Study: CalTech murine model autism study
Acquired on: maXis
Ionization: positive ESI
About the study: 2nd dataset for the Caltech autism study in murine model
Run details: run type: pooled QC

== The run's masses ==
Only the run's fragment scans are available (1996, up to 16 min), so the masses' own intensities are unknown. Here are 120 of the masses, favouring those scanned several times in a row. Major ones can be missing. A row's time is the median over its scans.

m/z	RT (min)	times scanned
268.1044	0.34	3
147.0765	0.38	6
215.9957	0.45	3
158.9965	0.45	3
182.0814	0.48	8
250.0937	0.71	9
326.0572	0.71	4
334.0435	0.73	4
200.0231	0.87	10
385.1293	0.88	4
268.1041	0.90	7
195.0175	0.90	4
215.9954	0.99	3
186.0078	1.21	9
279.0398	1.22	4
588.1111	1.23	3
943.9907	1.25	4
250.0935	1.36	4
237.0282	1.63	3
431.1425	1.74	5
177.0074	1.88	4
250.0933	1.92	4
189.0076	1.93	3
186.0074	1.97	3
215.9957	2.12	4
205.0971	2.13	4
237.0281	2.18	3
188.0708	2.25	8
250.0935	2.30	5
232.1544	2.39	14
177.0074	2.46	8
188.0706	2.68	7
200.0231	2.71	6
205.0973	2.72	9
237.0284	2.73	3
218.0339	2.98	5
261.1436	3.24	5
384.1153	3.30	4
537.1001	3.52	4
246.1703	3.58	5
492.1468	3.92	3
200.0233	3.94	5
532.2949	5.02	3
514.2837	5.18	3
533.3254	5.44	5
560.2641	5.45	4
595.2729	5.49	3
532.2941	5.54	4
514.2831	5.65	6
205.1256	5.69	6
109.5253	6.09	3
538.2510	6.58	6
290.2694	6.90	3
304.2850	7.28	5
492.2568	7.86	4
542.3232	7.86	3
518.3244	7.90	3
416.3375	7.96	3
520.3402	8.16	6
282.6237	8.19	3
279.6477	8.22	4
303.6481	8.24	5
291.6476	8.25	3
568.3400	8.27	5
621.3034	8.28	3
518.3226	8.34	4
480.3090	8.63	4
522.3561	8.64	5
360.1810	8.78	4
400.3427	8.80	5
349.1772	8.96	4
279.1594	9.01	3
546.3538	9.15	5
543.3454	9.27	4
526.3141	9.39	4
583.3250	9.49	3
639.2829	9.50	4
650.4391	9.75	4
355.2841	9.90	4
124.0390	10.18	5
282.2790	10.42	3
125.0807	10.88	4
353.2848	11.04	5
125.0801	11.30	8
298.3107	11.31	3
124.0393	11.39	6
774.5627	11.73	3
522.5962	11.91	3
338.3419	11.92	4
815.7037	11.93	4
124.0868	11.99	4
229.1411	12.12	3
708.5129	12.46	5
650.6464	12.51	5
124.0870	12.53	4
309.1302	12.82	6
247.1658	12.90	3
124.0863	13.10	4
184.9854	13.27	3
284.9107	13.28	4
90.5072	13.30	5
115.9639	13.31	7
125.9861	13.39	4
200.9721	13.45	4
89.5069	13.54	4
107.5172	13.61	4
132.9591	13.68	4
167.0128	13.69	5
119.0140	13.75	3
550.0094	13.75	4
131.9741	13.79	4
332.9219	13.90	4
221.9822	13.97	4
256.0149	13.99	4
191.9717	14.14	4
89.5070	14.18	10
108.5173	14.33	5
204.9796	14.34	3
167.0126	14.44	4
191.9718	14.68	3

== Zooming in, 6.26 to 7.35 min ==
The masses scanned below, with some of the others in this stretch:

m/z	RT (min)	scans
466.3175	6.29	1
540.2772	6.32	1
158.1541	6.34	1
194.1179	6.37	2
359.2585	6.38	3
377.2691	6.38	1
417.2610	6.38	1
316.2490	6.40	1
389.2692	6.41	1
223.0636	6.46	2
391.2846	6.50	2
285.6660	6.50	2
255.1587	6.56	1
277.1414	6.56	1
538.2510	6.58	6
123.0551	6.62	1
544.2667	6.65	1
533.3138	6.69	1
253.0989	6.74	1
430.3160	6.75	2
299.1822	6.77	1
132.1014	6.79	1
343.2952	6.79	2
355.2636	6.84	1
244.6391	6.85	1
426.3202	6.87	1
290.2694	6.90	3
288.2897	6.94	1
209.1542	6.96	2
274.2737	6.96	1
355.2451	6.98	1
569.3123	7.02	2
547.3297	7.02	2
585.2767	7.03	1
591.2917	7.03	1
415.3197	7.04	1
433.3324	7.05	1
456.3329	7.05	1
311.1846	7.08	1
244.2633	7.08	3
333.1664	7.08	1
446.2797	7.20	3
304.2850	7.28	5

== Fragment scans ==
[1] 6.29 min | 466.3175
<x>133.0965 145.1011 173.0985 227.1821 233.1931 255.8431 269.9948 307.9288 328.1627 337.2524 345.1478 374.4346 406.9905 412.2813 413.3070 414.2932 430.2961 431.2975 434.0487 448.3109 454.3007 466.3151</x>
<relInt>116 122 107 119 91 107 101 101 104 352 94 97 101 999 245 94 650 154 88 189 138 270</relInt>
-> Tentatively glycocholic acid, CC(CCC(=O)NCC(=O)O)C1CCC2C3C(O)CC4CC(O)CCC4(C)C3CC(O)C12C or a related isomer (C26H43NO6, [M+H]+). Likely class: Steroids and steroid derivatives.
Assigned peaks: m/z 145.1011 C11H13+ | m/z 337.2524 C24H33O+ | m/z 430.2961 C26H40NO4+ (2 H2O lost) | m/z 466.3151 C26H44NO6+ precursor

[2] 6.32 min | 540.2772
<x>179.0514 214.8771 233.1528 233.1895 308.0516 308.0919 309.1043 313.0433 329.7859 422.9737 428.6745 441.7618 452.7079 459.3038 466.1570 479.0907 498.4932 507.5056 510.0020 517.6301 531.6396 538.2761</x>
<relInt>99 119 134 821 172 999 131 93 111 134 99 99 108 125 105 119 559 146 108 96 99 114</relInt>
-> Likely formula C26H41N3O7S ([M+H]+, ion C26H42N3O7S+). Likely class: Carboxylic acids and derivatives. This scan alone may not settle the call.
Assigned peaks: m/z 179.0514 C10H11OS+ | m/z 233.1528 C15H21O2+ | m/z 233.1895 C16H25O+

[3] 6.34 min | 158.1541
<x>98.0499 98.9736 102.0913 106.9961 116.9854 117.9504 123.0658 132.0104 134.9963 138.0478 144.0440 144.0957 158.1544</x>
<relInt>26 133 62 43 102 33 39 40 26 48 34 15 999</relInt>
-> Best ion formula, uncertain: C9H20NO+.

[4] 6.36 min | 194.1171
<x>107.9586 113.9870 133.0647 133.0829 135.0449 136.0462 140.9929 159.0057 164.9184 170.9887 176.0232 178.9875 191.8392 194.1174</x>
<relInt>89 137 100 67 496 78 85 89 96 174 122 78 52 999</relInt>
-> Best ion formula, uncertain: C11H16NO2+.

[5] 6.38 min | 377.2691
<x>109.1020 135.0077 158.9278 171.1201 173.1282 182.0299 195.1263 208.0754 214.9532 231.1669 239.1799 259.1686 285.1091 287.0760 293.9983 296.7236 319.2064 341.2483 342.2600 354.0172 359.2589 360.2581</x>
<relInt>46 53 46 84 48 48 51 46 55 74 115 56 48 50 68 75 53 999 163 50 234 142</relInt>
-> Likely formula C23H36O4 ([M+H]+, ion C23H37O4+).
Assigned peaks: m/z 109.1020 C8H13+ | m/z 259.1686 C17H23O2+ (C6H14O2 lost) | m/z 341.2483 C23H33O2+ (2 H2O lost) | m/z 359.2589 C23H35O3+ (H2O lost)

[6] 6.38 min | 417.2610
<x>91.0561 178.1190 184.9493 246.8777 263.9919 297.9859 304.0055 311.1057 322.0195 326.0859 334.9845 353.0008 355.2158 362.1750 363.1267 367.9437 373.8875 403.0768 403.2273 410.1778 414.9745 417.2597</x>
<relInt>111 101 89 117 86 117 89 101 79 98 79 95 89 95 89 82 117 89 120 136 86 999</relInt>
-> Best ion formula, uncertain: C23H38NaO5+. This ion alone may not settle the call.

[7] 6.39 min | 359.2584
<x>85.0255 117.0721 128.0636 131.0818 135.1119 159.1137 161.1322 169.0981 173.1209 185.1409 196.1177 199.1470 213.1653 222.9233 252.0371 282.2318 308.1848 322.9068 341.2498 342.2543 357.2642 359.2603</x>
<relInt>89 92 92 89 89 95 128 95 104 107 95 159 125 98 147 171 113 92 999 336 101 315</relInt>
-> Appears at about the same time as scan 5, and the two masses fit one molecule, C23H36O4, as [M+H]+ there and [M+H-H2O]+ here. So this ion is probably C23H35O3+.

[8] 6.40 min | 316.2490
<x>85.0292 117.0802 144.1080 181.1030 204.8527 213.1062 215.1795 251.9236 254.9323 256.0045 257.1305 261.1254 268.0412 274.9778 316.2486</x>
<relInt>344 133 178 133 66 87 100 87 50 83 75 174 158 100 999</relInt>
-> Best ion formula, uncertain: C17H34NO4+. This scan alone may not settle the call.

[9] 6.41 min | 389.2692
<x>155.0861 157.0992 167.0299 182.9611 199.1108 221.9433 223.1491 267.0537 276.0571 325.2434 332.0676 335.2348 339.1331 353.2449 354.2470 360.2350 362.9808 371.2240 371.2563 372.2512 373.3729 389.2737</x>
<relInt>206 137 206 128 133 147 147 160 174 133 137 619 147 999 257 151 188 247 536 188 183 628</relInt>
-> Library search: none. Formula: undetermined. Mass differences fit H2O to 371.2563.

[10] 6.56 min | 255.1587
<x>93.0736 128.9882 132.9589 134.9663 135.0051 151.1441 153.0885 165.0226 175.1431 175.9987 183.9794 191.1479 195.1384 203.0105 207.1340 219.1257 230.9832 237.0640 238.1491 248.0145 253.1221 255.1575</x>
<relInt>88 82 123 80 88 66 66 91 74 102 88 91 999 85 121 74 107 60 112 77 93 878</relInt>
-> Best ion formula, uncertain: C14H23O4+.
Assigned peaks: m/z 195.1384 C12H19O2+ (C2H4O2 lost) | m/z 255.1575 C14H23O4+ precursor

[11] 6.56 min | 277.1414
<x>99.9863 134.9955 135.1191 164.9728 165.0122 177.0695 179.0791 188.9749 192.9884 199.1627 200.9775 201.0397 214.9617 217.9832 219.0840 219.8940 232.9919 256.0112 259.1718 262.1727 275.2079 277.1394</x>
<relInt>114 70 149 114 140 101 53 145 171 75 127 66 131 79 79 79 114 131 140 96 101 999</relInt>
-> Best ion formula, uncertain: C14H22NaO4+. This ion alone may not settle the call. Much of the strong signal is not assigned to this ion.

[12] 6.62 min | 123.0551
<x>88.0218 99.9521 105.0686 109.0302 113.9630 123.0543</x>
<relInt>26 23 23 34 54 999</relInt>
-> Best ion formula, uncertain: C6H7N2O+. This scan alone may not settle the call.

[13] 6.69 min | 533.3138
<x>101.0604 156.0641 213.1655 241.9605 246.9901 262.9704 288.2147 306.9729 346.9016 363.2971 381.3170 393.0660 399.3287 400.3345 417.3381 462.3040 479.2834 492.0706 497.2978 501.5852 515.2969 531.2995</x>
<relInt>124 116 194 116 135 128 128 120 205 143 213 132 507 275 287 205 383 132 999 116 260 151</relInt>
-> Likely formula C27H48O8S ([M+H]+, ion C27H49O8S+).

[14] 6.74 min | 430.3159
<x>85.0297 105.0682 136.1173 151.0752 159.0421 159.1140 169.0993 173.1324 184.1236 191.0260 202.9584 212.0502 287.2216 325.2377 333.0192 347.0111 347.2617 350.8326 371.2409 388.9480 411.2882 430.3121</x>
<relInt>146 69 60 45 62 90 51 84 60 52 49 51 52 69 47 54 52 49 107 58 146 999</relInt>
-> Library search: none. Formula: undetermined. Mass differences fit C3H9N to 371.2409.

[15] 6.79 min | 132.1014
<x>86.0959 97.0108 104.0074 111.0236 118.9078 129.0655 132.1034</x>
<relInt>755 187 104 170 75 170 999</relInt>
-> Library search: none. Tentative formulas, best first: C6H14NO2+, score 0.13. Mass differences fit CH2O2 to 86.0959.

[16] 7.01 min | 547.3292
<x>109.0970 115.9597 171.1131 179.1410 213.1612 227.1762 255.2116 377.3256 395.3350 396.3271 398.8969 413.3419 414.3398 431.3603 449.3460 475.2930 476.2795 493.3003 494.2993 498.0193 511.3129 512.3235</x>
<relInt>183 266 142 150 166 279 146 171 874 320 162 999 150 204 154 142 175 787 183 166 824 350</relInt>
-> Likely formula C28H50O8S ([M+H]+, ion C28H51O8S+). Much of the strong signal is not assigned to this ion.

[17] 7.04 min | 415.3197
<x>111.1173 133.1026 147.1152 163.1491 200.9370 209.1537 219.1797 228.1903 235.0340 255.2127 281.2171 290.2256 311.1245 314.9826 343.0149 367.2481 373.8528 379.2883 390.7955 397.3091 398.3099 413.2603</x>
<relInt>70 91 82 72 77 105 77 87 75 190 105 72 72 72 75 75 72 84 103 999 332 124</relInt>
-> The ion is C27H43O3+.
Assigned peaks: m/z 111.1173 C8H15+ | m/z 147.1152 C11H15+ | m/z 163.1491 C12H19+ | m/z 209.1537 C13H21O2+ | m/z 397.3091 C27H41O2+ (H2O lost)

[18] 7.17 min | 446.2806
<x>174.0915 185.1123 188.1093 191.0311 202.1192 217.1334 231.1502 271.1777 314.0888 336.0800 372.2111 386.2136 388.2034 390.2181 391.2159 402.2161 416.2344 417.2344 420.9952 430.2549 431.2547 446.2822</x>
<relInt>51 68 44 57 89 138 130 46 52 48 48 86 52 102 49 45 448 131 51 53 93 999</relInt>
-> Best ion formula, uncertain: C28H36N3O2+.
Assigned peaks: m/z 174.0915 C11H12NO+ | m/z 217.1334 C13H17N2O+ | m/z 231.1502 C14H19N2O+ | m/z 271.1777 C17H23N2O+ (C11H13NO lost) | m/z 386.2136 C26H28NO2+ (C2H8N2 lost) | m/z 388.2034 C24H26N3O2+ (C4H10 lost) | m/z 390.2181 C24H28N3O2+ (C4H8 lost) | m/z 402.2161 C25H28N3O2+ (C3H8 lost) | m/z 416.2344 C26H30N3O2+ (C2H6 lost) | m/z 446.2822 C28H36N3O2+ precursor

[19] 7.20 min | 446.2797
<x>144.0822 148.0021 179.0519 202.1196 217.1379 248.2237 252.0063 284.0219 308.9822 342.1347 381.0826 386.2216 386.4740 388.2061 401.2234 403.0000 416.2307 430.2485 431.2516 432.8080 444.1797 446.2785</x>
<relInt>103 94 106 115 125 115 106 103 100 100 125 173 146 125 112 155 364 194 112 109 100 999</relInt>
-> Best ion formula, uncertain: C28H36N3O2+.

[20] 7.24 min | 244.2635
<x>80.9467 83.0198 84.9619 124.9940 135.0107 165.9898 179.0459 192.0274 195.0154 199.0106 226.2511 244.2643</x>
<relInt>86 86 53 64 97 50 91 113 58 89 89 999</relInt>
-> Best ion formula, uncertain: C15H34NO+.

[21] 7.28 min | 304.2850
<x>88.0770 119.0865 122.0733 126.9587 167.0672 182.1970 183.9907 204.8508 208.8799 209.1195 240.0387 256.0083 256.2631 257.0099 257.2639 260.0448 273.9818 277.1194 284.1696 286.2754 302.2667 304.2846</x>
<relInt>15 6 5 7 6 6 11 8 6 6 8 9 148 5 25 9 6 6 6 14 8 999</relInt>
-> Likely formula C17H37NO3 ([M+H]+, ion C17H38NO3+).
Assigned peaks: m/z 256.2631 C16H34NO+ (CH4O2 lost) | m/z 286.2754 C17H36NO2+ (H2O lost) | m/z 304.2846 C17H38NO3+ precursor

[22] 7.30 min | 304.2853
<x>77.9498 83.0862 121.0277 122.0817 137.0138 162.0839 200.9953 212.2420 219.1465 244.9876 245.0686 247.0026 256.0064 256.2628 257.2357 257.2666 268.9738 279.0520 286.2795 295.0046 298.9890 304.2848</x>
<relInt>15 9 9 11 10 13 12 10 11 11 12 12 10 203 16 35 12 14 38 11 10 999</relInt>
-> Best ion formula, uncertain: C17H38NO3+.
Assigned peaks: m/z 83.0862 C6H11+ | m/z 122.0817 C4H12NO3+ (C13H26 lost) | m/z 256.2628 C16H34NO+ (CH4O2 lost) | m/z 304.2848 C17H38NO3+ precursor

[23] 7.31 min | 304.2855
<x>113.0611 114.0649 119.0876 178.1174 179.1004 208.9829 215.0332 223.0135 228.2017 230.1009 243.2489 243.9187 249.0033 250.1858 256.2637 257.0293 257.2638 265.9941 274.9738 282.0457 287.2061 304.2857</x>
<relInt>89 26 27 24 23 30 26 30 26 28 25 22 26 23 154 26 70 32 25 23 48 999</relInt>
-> Best ion formula, uncertain: C17H38NO3+. This scan alone may not settle the call.

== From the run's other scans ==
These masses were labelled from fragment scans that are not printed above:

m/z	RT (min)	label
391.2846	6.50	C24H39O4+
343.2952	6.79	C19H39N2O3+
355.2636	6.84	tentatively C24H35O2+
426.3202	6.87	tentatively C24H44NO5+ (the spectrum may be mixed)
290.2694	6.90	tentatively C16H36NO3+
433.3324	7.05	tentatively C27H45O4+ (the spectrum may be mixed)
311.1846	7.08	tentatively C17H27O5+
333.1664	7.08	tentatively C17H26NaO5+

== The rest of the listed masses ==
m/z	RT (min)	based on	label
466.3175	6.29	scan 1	tentatively glycocholic acid or an isomer, C26H43NO6 [M+H]+
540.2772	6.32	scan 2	probably C26H41N3O7S [M+H]+
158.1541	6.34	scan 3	tentatively C9H20NO+
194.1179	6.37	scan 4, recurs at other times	tentatively C11H16NO2+ (perhaps background, or a peak's tail)
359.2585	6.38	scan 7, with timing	probably [M+H-H2O]+ of the molecule that gives 377.2691 (C23H36O4)
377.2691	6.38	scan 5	probably C23H36O4 [M+H]+
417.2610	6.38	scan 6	tentatively C23H38NaO5+
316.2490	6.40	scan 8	tentatively C17H34NO4+
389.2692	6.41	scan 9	no label
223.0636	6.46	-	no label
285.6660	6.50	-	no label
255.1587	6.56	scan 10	tentatively C14H23O4+
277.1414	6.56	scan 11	tentatively C14H22NaO4+ (the spectrum may be mixed)
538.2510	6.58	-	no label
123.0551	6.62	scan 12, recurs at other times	tentatively C6H7N2O+ (perhaps background, or a peak's tail)
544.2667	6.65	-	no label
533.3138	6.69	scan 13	probably C27H48O8S [M+H]+
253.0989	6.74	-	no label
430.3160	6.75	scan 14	no label
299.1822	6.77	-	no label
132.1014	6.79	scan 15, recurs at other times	no label (perhaps background, or a peak's tail)
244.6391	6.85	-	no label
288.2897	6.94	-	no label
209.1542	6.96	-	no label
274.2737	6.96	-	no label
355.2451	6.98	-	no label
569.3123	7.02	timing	probably [M+Na]+ of the molecule that gives 547.3297 (C28H50O8S)
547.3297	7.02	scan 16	probably C28H50O8S [M+H]+ (the spectrum may be mixed)
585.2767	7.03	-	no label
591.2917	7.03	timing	probably [M+2Na-H]+ of the molecule that gives 547.3297 (C28H50O8S)
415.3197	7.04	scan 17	C27H43O3+
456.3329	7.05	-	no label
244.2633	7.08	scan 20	tentatively C15H34NO+
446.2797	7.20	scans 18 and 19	tentatively C28H36N3O2+
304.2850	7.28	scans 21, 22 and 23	probably C17H37NO3 [M+H]+

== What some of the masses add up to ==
- At 6.38 min, 2 masses probably come from one molecule, C23H36O4: 377.2691 [M+H]+ and 359.2585 [M+H-H2O]+.
- At 7.02 min, 3 masses probably come from one molecule, C28H50O8S: 547.3297 [M+H]+, 569.3123 [M+Na]+ and 591.2917 [M+2Na-H]+.